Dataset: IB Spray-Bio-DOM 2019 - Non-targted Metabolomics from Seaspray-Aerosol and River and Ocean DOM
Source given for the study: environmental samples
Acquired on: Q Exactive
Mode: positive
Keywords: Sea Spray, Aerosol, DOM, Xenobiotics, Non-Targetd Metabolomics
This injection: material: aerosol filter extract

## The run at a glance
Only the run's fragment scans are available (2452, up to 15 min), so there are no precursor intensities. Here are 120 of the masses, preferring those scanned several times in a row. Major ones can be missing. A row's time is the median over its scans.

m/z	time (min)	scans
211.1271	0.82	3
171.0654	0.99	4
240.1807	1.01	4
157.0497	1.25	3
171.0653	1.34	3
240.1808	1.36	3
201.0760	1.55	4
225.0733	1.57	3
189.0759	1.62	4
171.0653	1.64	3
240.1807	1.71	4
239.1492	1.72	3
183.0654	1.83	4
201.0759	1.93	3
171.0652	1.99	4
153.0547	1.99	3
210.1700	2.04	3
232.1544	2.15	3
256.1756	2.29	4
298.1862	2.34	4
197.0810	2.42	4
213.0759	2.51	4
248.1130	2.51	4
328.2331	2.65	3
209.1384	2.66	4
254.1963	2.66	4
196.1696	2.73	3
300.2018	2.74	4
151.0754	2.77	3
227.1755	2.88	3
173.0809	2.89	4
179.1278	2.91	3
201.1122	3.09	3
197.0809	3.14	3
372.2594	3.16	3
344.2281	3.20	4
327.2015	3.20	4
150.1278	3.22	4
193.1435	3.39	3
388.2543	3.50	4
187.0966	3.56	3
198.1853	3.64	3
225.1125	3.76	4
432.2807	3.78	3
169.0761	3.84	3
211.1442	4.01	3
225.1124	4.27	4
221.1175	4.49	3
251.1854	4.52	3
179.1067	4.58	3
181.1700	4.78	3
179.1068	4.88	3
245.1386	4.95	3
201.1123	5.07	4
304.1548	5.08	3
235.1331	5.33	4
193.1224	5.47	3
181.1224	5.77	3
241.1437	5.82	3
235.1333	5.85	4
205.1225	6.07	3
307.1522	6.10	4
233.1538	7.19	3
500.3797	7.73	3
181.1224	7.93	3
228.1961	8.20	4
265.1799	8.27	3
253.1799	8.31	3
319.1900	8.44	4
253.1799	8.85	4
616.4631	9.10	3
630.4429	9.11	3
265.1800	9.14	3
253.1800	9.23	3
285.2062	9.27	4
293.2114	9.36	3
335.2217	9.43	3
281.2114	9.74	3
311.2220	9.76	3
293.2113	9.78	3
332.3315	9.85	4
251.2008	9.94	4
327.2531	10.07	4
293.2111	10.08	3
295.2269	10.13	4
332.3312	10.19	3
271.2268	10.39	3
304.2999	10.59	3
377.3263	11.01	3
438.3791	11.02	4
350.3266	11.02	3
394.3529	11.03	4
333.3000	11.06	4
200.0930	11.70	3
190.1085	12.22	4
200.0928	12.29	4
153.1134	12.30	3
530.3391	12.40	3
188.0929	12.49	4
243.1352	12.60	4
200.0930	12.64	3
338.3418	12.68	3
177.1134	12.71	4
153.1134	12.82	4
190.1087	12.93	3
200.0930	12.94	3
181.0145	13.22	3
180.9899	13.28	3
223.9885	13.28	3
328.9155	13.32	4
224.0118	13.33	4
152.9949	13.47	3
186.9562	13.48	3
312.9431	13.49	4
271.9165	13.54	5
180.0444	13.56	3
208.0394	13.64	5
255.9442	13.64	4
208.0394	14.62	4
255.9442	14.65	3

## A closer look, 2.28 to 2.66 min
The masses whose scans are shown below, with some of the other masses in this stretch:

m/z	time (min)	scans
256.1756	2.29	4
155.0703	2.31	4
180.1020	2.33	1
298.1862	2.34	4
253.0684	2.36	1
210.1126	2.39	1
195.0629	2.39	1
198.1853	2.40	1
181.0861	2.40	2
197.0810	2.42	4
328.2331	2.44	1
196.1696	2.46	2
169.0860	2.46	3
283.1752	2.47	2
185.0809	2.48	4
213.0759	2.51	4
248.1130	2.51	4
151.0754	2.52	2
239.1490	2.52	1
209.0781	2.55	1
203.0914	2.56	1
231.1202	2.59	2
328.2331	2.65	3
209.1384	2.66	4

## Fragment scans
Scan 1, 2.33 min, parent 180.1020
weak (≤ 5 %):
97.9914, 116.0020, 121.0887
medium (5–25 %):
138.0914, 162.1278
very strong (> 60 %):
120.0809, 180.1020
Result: The ion is C10H14NO2+. Confidence 1.00.
Peaks:
  m/z 120.0809 C8H10N+ (loss of C2H4O2)
  m/z 138.0914 C8H12NO+ (loss of C2H2O)
  m/z 180.1020 C10H14NO2+ precursor

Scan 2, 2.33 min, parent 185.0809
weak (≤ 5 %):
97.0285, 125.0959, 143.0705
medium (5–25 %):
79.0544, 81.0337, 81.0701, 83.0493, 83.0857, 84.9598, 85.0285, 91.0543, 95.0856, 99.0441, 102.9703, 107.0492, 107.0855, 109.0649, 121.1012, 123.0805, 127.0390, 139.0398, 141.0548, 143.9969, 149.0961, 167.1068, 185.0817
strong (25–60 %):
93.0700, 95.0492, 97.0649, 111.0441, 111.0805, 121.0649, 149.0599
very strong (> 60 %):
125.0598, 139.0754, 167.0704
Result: The ion is C9H13O4+. Confidence 0.97.
Peaks:
  m/z 79.0544 C6H7+
  m/z 81.0337 C5H5O+
  m/z 81.0701 C6H9+
  m/z 83.0493 C5H7O+
  m/z 83.0857 C6H11+
  m/z 85.0285 C4H5O2+
  m/z 91.0543 C7H7+ (loss of C2H6O4)
  m/z 93.0700 C7H9+ (loss of C2H4O4)
  m/z 95.0492 C6H7O+ (loss of C3H6O3)
  m/z 95.0856 C7H11+ (loss of C2H2O4)
  m/z 97.0285 C5H5O2+ (loss of C4H8O2)
  m/z 97.0649 C6H9O+ (loss of C3H4O3)
  m/z 99.0441 C5H7O2+ (loss of C4H6O2)
  m/z 107.0492 C7H7O+ (loss of C2H6O3)
  m/z 107.0855 C8H11+ (loss of CH2O4)
  m/z 109.0649 C7H9O+ (loss of C2H4O3)
  m/z 111.0441 C6H7O2+ (loss of C3H6O2)
  m/z 111.0805 C7H11O+ (loss of C2H2O3)
  m/z 121.0649 C8H9O+ (loss of CH2O2 + H2O)
  m/z 125.0598 C7H9O2+ (loss of C2H4O2)
  m/z 127.0390 C6H7O3+ (loss of C3H6O)
  m/z 139.0398 C7H7O3+ (loss of C2H6O)
  m/z 139.0754 C8H11O2+ (loss of CH2O2)
  m/z 141.0548 C7H9O3+ (loss of C2H4O)
  m/z 143.0705 C7H11O3+ (loss of C2H2O)
  m/z 149.0599 C9H9O2+ (loss of 2 H2O)
  m/z 167.0704 C9H11O3+ (loss of H2O)
  m/z 185.0817 C9H13O4+ precursor

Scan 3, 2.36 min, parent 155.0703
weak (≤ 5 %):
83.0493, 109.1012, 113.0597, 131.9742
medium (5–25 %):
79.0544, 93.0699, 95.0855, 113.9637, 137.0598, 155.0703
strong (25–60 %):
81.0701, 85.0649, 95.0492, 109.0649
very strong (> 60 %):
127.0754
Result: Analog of 4-hydroxyphenylacetic acid (O=C(O)Cc1ccc(O)cc1); mass difference +2.0157, +H2. So [M+H]+ of C8H10O3. The link is tentative.
Peaks:
  m/z 79.0544 C6H7+ (loss of C2H4O3)
  m/z 81.0701 C6H9+ (loss of C2H2O3)
  m/z 83.0493 C5H7O+ (loss of C3H4O2)
  m/z 85.0649 C5H9O+ (loss of C3H2O2)
  m/z 93.0699 C7H9+ (loss of CH2O3)
  m/z 95.0492 C6H7O+ (loss of C2H4O2)
  m/z 109.0649 C7H9O+ (loss of CH2O2)
  m/z 113.0597 C6H9O2+ (loss of C2H2O)
  m/z 127.0754 C7H11O2+ (loss of CO)
  m/z 155.0703 C8H11O3+ precursor

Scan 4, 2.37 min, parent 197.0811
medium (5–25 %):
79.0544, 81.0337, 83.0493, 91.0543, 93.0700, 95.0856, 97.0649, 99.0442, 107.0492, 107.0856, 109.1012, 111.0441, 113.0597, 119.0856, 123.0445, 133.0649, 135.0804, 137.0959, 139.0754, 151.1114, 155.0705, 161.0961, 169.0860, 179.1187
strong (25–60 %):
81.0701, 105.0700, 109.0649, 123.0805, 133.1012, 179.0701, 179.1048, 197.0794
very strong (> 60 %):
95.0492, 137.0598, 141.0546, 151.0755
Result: The ion is C10H13O4+. Confidence 1.00.
Peaks:
  m/z 79.0544 C6H7+
  m/z 81.0337 C5H5O+
  m/z 81.0701 C6H9+
  m/z 83.0493 C5H7O+
  m/z 91.0543 C7H7+
  m/z 93.0700 C7H9+
  m/z 95.0492 C6H7O+
  m/z 95.0856 C7H11+
  m/z 97.0649 C6H9O+
  m/z 99.0442 C5H7O2+ (loss of C5H6O2)
  m/z 105.0700 C8H9+ (loss of C2H4O4)
  m/z 107.0492 C7H7O+ (loss of C3H6O3)
  m/z 107.0856 C8H11+ (loss of C2H2O4)
  m/z 109.0649 C7H9O+ (loss of C3H4O3)
  m/z 109.1012 C8H13+ (loss of C2O4)
  m/z 111.0441 C6H7O2+ (loss of C4H6O2)
  m/z 113.0597 C6H9O2+ (loss of C4H4O2)
  m/z 119.0856 C9H11+ (loss of CH2O4)
  m/z 123.0445 C7H7O2+ (loss of C3H6O2)
  m/z 133.0649 C9H9O+ (loss of CH2O2 + H2O)
  m/z 137.0598 C8H9O2+ (loss of C2H4O2)
  m/z 139.0754 C8H11O2+ (loss of C2H2O2)
  m/z 141.0546 C7H9O3+ (loss of C3H4O)
  m/z 151.0755 C9H11O2+ (loss of CH2O2)
  m/z 155.0705 C8H11O3+ (loss of C2H2O)
  m/z 169.0860 C9H13O3+ (loss of CO)
  m/z 179.0701 C10H11O3+ (loss of H2O)
  m/z 197.0794 C10H13O4+ precursor

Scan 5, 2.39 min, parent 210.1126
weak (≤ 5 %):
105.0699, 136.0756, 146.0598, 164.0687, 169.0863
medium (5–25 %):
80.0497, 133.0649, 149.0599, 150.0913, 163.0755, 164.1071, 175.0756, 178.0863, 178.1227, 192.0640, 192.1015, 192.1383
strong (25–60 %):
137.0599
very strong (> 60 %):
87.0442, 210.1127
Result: The ion is C11H16NO3+. Confidence 1.00.
Peaks:
  m/z 80.0497 C5H6N+
  m/z 87.0442 C4H7O2+
  m/z 133.0649 C9H9O+ (loss of C2H7NO2)
  m/z 137.0599 C8H9O2+ (loss of C3H7NO)
  m/z 146.0598 C9H8NO+
  m/z 149.0599 C9H9O2+ (loss of C2H7NO)
  m/z 150.0913 C9H12NO+ (loss of C2H4O2)
  m/z 163.0755 C10H11O2+ (loss of CH5NO)
  m/z 164.1071 C10H14NO+ (loss of CH2O2)
  m/z 175.0756 C11H11O2+ (loss of H2O + NH3)
  m/z 178.0863 C10H12NO2+ (loss of CH4O)
  m/z 192.1015 C11H14NO2+ (loss of H2O)
  m/z 210.1127 C11H16NO3+ precursor

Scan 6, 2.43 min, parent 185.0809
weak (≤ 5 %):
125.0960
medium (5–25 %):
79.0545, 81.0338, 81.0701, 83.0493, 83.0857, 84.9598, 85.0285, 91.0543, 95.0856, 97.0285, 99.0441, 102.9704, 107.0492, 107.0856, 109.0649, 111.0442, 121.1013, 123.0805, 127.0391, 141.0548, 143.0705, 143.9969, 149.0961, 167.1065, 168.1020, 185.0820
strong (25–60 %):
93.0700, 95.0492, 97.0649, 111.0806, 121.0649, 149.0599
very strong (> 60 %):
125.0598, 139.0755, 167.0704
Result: The ion is C9H13O4+. Confidence 0.97.
Peaks:
  m/z 79.0545 C6H7+
  m/z 81.0338 C5H5O+
  m/z 81.0701 C6H9+
  m/z 83.0493 C5H7O+
  m/z 83.0857 C6H11+
  m/z 85.0285 C4H5O2+
  m/z 91.0543 C7H7+ (loss of C2H6O4)
  m/z 93.0700 C7H9+ (loss of C2H4O4)
  m/z 95.0492 C6H7O+ (loss of C3H6O3)
  m/z 95.0856 C7H11+ (loss of C2H2O4)
  m/z 97.0285 C5H5O2+ (loss of C4H8O2)
  m/z 97.0649 C6H9O+ (loss of C3H4O3)
  m/z 99.0441 C5H7O2+ (loss of C4H6O2)
  m/z 107.0492 C7H7O+ (loss of C2H6O3)
  m/z 107.0856 C8H11+ (loss of CH2O4)
  m/z 109.0649 C7H9O+ (loss of C2H4O3)
  m/z 111.0442 C6H7O2+ (loss of C3H6O2)
  m/z 111.0806 C7H11O+ (loss of C2H2O3)
  m/z 121.0649 C8H9O+ (loss of CH2O2 + H2O)
  m/z 125.0598 C7H9O2+ (loss of C2H4O2)
  m/z 127.0391 C6H7O3+ (loss of C3H6O)
  m/z 139.0755 C8H11O2+ (loss of CH2O2)
  m/z 141.0548 C7H9O3+ (loss of C2H4O)
  m/z 143.0705 C7H11O3+ (loss of C2H2O)
  m/z 149.0599 C9H9O2+ (loss of 2 H2O)
  m/z 167.0704 C9H11O3+ (loss of H2O)
  m/z 185.0820 C9H13O4+ precursor

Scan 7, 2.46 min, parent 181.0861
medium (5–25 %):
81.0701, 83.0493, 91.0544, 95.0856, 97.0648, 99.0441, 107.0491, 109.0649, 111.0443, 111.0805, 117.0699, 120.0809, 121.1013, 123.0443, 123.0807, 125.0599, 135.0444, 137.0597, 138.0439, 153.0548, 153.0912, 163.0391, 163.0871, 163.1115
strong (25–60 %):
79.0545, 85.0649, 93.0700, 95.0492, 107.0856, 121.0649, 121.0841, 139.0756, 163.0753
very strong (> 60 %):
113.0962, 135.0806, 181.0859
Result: Formula only (level 4): ion C10H13O3+; adduct uncertain.
Peaks:
  m/z 79.0545 C6H7+
  m/z 81.0701 C6H9+
  m/z 83.0493 C5H7O+ (loss of C5H6O2)
  m/z 85.0649 C5H9O+ (loss of C5H4O2)
  m/z 91.0544 C7H7+ (loss of C3H6O3)
  m/z 93.0700 C7H9+ (loss of C3H4O3)
  m/z 95.0492 C6H7O+ (loss of C4H6O2)
  m/z 95.0856 C7H11+ (loss of C3H2O3)
  m/z 97.0648 C6H9O+ (loss of C4H4O2)
  m/z 99.0441 C5H7O2+ (loss of C5H6O)
  m/z 107.0491 C7H7O+ (loss of C3H6O2)
  m/z 107.0856 C8H11+ (loss of C2H2O3)
  m/z 109.0649 C7H9O+ (loss of C3H4O2)
  m/z 111.0443 C6H7O2+ (loss of C4H6O)
  m/z 111.0805 C7H11O+ (loss of C3H2O2)
  m/z 117.0699 C9H9+ (loss of CH2O2 + H2O)
  m/z 121.0649 C8H9O+ (loss of C2H4O2)
  m/z 123.0443 C7H7O2+ (loss of C3H6O)
  m/z 125.0599 C7H9O2+ (loss of C3H4O)
  m/z 135.0444 C8H7O2+ (loss of C2H6O)
  m/z 137.0597 C8H9O2+ (loss of C2H4O)
  m/z 139.0756 C8H11O2+ (loss of C2H2O)
  m/z 153.0548 C8H9O3+ (loss of C2H4)
  m/z 153.0912 C9H13O2+ (loss of CO)
  m/z 163.0753 C10H11O2+ (loss of H2O)
  m/z 181.0859 C10H13O3+ precursor

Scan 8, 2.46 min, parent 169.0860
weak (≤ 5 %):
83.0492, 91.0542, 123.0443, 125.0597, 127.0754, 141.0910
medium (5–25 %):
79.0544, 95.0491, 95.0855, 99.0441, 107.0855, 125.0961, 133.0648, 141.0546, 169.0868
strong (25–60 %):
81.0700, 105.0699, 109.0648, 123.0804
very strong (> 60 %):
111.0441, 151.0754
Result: The ion is C9H13O3+. Confidence 1.00.
Structure candidates for C9H12O3 [M+H]+, most likely first:
  0.16 3-methyl-2-(3-oxobutyl)-2H-furan-5-one, CC(=O)CCC1OC(=O)C=C1C
  0.04 Epoxyoxophorone, CC1(C)CC(=O)C2OC2(C)C1=O
  0.03 2-(3-oxobutyl)cyclopentane-1,3-dione, CC(=O)CCC1C(=O)CCC1=O
  0.03 CC(=O)CCC1=C(C)COC1=O (in silico)
  0.74 something else
Peaks:
  m/z 79.0544 C6H7+ (loss of C3H6O3)
  m/z 81.0700 C6H9+ (loss of C3H4O3)
  m/z 91.0542 C7H7+ (loss of C2H6O3)
  m/z 95.0491 C6H7O+ (loss of C3H6O2)
  m/z 95.0855 C7H11+ (loss of C2H2O3)
  m/z 99.0441 C5H7O2+ (loss of C4H6O)
  m/z 105.0699 C8H9+ (loss of CH2O2 + H2O)
  m/z 107.0855 C8H11+ (loss of CH2O3)
  m/z 109.0648 C7H9O+ (loss of C2H4O2)
  m/z 111.0441 C6H7O2+ (loss of C3H6O)
  m/z 123.0443 C7H7O2+ (loss of C2H6O)
  m/z 125.0961 C8H13O+ (loss of CO2)
  m/z 127.0754 C7H11O2+ (loss of C2H2O)
  m/z 133.0648 C9H9O+ (loss of 2 H2O)
  m/z 141.0546 C7H9O3+ (loss of C2H4)
  m/z 141.0910 C8H13O2+ (loss of CO)
  m/z 151.0754 C9H11O2+ (loss of H2O)
  m/z 169.0868 C9H13O3+ precursor

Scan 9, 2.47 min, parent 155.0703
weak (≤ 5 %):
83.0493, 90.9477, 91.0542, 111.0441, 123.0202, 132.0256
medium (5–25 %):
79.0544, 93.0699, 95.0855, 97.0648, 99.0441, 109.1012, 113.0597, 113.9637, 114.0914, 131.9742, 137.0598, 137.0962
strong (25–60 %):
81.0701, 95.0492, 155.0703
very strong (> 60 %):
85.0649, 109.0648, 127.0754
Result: The ion is C8H11O3+. Confidence 0.99.
Peaks:
  m/z 79.0544 C6H7+ (loss of C2H4O3)
  m/z 81.0701 C6H9+ (loss of C2H2O3)
  m/z 83.0493 C5H7O+ (loss of C3H4O2)
  m/z 85.0649 C5H9O+ (loss of C3H2O2)
  m/z 91.0542 C7H7+ (loss of CH2O2 + H2O)
  m/z 93.0699 C7H9+ (loss of CH2O3)
  m/z 95.0492 C6H7O+ (loss of C2H4O2)
  m/z 97.0648 C6H9O+ (loss of C2H2O2)
  m/z 99.0441 C5H7O2+ (loss of C3H4O)
  m/z 109.0648 C7H9O+ (loss of CH2O2)
  m/z 111.0441 C6H7O2+ (loss of C2H4O)
  m/z 113.0597 C6H9O2+ (loss of C2H2O)
  m/z 127.0754 C7H11O2+ (loss of CO)
  m/z 137.0598 C8H9O2+ (loss of H2O)
  m/z 155.0703 C8H11O3+ precursor

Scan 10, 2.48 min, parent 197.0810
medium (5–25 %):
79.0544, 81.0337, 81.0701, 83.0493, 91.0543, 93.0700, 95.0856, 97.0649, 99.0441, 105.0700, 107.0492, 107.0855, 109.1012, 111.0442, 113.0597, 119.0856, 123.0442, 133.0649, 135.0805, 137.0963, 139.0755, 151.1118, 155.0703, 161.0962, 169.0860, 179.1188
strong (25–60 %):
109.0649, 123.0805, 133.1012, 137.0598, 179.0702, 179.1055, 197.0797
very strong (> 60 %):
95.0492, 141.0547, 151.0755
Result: The ion is C10H13O4+. Confidence 1.00.
Peaks:
  m/z 79.0544 C6H7+
  m/z 81.0337 C5H5O+
  m/z 81.0701 C6H9+
  m/z 83.0493 C5H7O+
  m/z 91.0543 C7H7+
  m/z 93.0700 C7H9+
  m/z 95.0492 C6H7O+
  m/z 95.0856 C7H11+
  m/z 97.0649 C6H9O+
  m/z 99.0441 C5H7O2+ (loss of C5H6O2)
  m/z 105.0700 C8H9+ (loss of C2H4O4)
  m/z 107.0492 C7H7O+ (loss of C3H6O3)
  m/z 107.0855 C8H11+ (loss of C2H2O4)
  m/z 109.0649 C7H9O+ (loss of C3H4O3)
  m/z 109.1012 C8H13+ (loss of C2O4)
  m/z 111.0442 C6H7O2+ (loss of C4H6O2)
  m/z 113.0597 C6H9O2+ (loss of C4H4O2)
  m/z 119.0856 C9H11+ (loss of CH2O4)
  m/z 123.0442 C7H7O2+ (loss of C3H6O2)
  m/z 133.0649 C9H9O+ (loss of CH2O2 + H2O)
  m/z 137.0598 C8H9O2+ (loss of C2H4O2)
  m/z 139.0755 C8H11O2+ (loss of C2H2O2)
  m/z 141.0547 C7H9O3+ (loss of C3H4O)
  m/z 151.0755 C9H11O2+ (loss of CH2O2)
  m/z 155.0703 C8H11O3+ (loss of C2H2O)
  m/z 169.0860 C9H13O3+ (loss of CO)
  m/z 179.0702 C10H11O3+ (loss of H2O)
  m/z 197.0797 C10H13O4+ precursor

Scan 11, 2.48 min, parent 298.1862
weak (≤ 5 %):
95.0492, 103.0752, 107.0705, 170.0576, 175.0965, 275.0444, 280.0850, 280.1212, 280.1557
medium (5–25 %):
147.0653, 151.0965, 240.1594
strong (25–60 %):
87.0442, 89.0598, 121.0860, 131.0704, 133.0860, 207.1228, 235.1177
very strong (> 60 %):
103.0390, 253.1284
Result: C12H28NO7+; most likely C12H24O7 as [M+NH4]+. No structure assigned. Confidence 0.97.
Structure candidates for C12H24O7 [M+NH4]+, most likely first:
  0.48 CCOC(=O)COCCOCCOCCOCCO
  0.52 something else
Peaks:
  m/z 87.0442 C4H7O2+
  m/z 89.0598 C4H9O2+
  m/z 103.0390 C4H7O3+
  m/z 103.0752 C5H11O2+
  m/z 107.0705 C4H11O3+
  m/z 131.0704 C6H11O3+
  m/z 147.0653 C6H11O4+
  m/z 151.0965 C6H15O4+
  m/z 207.1228 C9H19O5+ (loss of C3H9NO2)
  m/z 235.1177 C10H19O6+
  m/z 253.1284 C10H21O7+ (loss of C2H7N)

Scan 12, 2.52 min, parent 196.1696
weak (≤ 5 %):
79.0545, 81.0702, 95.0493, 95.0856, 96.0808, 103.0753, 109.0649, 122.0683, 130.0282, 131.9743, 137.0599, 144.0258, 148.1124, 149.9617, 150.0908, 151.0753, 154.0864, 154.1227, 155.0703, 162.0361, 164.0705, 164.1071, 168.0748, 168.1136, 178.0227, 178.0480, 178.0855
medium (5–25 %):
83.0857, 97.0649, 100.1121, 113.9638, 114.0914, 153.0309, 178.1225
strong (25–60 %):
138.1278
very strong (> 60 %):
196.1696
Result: The ion is C12H22NO+. Confidence 0.98.
Peaks:
  m/z 79.0545 C6H7+
  m/z 81.0702 C6H9+
  m/z 83.0857 C6H11+
  m/z 95.0493 C6H7O+
  m/z 96.0808 C6H10N+
  m/z 97.0649 C6H9O+ (loss of C6H13N)
  m/z 100.1121 C6H14N+ (loss of C6H8O)
  m/z 109.0649 C7H9O+ (loss of C5H13N)
  m/z 114.0914 C6H12NO+ (loss of C6H10)
  m/z 138.1278 C9H16N+ (loss of C3H6O)
  m/z 148.1124 C10H14N+
  m/z 154.1227 C9H16NO+ (loss of C3H6)
  m/z 196.1696 C12H22NO+ precursor

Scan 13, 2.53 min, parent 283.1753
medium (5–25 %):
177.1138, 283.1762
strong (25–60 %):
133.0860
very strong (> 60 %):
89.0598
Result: Neutral formula C12H26O7 ([M+H]+); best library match Hexaethylene glycol, SMILES OCCOCCOCCOCCOCCOCCO.
Peaks:
  m/z 89.0598 C4H9O2+ (*CCOCCO)
  m/z 283.1762 C12H27O7+ precursor

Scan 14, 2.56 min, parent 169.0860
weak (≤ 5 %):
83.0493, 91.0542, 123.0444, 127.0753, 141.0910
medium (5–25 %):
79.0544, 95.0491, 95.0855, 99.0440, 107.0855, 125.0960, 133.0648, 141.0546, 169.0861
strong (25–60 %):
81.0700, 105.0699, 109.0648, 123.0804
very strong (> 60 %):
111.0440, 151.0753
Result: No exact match. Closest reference: Terrein, CC=CC1=CC(=O)C(O)C1O ([M+H]+ 155.0703), shifted by +14.0157 (+CH2). Formula C9H12O3, [M+H]+. The formula is firmer than the structure.
Peaks:
  m/z 79.0544 C6H7+ (loss of C3H6O3)
  m/z 81.0700 C6H9+ (loss of C3H4O3)
  m/z 91.0542 C7H7+ (loss of C2H6O3)
  m/z 95.0491 C6H7O+ (loss of C3H6O2)
  m/z 95.0855 C7H11+ (loss of C2H2O3)
  m/z 105.0699 C8H9+ (loss of CH2O2 + H2O)
  m/z 107.0855 C8H11+ (loss of CH2O3)
  m/z 109.0648 C7H9O+ (loss of C2H4O2)
  m/z 111.0440 C6H7O2+ (loss of C3H6O)
  m/z 127.0753 C7H11O2+ (loss of C2H2O)
  m/z 133.0648 C9H9O+ (loss of 2 H2O)
  m/z 141.0910 C8H13O2+ (loss of CO)
  m/z 151.0753 C9H11O2+ (loss of H2O)
  m/z 169.0861 C9H13O3+ precursor

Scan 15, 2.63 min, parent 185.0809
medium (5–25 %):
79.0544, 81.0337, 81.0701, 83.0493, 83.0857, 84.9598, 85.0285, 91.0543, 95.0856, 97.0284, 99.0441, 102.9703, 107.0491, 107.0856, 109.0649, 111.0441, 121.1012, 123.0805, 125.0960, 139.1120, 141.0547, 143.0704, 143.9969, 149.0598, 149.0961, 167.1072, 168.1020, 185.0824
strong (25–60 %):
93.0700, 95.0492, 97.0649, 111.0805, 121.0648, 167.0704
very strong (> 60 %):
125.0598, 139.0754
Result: The ion is C9H13O4+. Confidence 0.97.
Peaks:
  m/z 79.0544 C6H7+
  m/z 81.0337 C5H5O+
  m/z 81.0701 C6H9+
  m/z 83.0493 C5H7O+
  m/z 83.0857 C6H11+
  m/z 85.0285 C4H5O2+
  m/z 91.0543 C7H7+ (loss of C2H6O4)
  m/z 93.0700 C7H9+ (loss of C2H4O4)
  m/z 95.0492 C6H7O+ (loss of C3H6O3)
  m/z 95.0856 C7H11+ (loss of C2H2O4)
  m/z 97.0284 C5H5O2+ (loss of C4H8O2)
  m/z 97.0649 C6H9O+ (loss of C3H4O3)
  m/z 99.0441 C5H7O2+ (loss of C4H6O2)
  m/z 107.0491 C7H7O+ (loss of C2H6O3)
  m/z 107.0856 C8H11+ (loss of CH2O4)
  m/z 109.0649 C7H9O+ (loss of C2H4O3)
  m/z 111.0441 C6H7O2+ (loss of C3H6O2)
  m/z 111.0805 C7H11O+ (loss of C2H2O3)
  m/z 121.0648 C8H9O+ (loss of CH2O2 + H2O)
  m/z 125.0598 C7H9O2+ (loss of C2H4O2)
  m/z 139.0754 C8H11O2+ (loss of CH2O2)
  m/z 141.0547 C7H9O3+ (loss of C2H4O)
  m/z 143.0704 C7H11O3+ (loss of C2H2O)
  m/z 149.0598 C9H9O2+ (loss of 2 H2O)
  m/z 167.0704 C9H11O3+ (loss of H2O)
  m/z 185.0824 C9H13O4+ precursor

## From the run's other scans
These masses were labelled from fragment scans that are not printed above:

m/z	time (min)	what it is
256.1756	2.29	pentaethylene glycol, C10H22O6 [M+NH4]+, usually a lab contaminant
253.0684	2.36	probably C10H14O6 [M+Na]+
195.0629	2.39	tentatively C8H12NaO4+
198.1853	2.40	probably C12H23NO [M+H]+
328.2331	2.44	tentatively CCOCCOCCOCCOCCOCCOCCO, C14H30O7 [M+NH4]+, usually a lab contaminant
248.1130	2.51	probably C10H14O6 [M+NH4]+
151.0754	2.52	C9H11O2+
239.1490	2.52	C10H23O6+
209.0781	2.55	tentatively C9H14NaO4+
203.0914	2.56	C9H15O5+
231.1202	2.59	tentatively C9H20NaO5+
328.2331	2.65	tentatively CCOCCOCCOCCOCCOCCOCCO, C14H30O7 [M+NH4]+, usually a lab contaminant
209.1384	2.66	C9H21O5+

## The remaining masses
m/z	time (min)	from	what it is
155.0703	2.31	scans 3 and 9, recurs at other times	probably C8H10O3 [M+H]+ (perhaps background, or a peak's tail)
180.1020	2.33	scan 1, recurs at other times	C10H14NO2+ (perhaps background, or a peak's tail)
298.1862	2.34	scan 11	probably C12H24O7 [M+NH4]+
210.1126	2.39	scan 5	C11H16NO3+
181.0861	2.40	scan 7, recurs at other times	C10H13O3+ (perhaps background, or a peak's tail)
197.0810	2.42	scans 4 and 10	C10H13O4+
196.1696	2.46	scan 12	C12H22NO+
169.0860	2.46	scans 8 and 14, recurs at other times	probably C9H12O3 [M+H]+ (perhaps background, or a peak's tail)
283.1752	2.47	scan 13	putatively Hexaethylene glycol, C12H26O7 [M+H]+, usually a lab contaminant
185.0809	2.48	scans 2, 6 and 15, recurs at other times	C9H13O4+ (perhaps background, or a peak's tail)
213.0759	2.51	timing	probably [M+H-H2O]+ of the molecule that gives 248.1130 (C10H14O6)

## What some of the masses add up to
- At 2.51 min, 2 masses probably come from one molecule, C10H14O6: 248.1130 [M+NH4]+ and 213.0759 [M+H-H2O]+.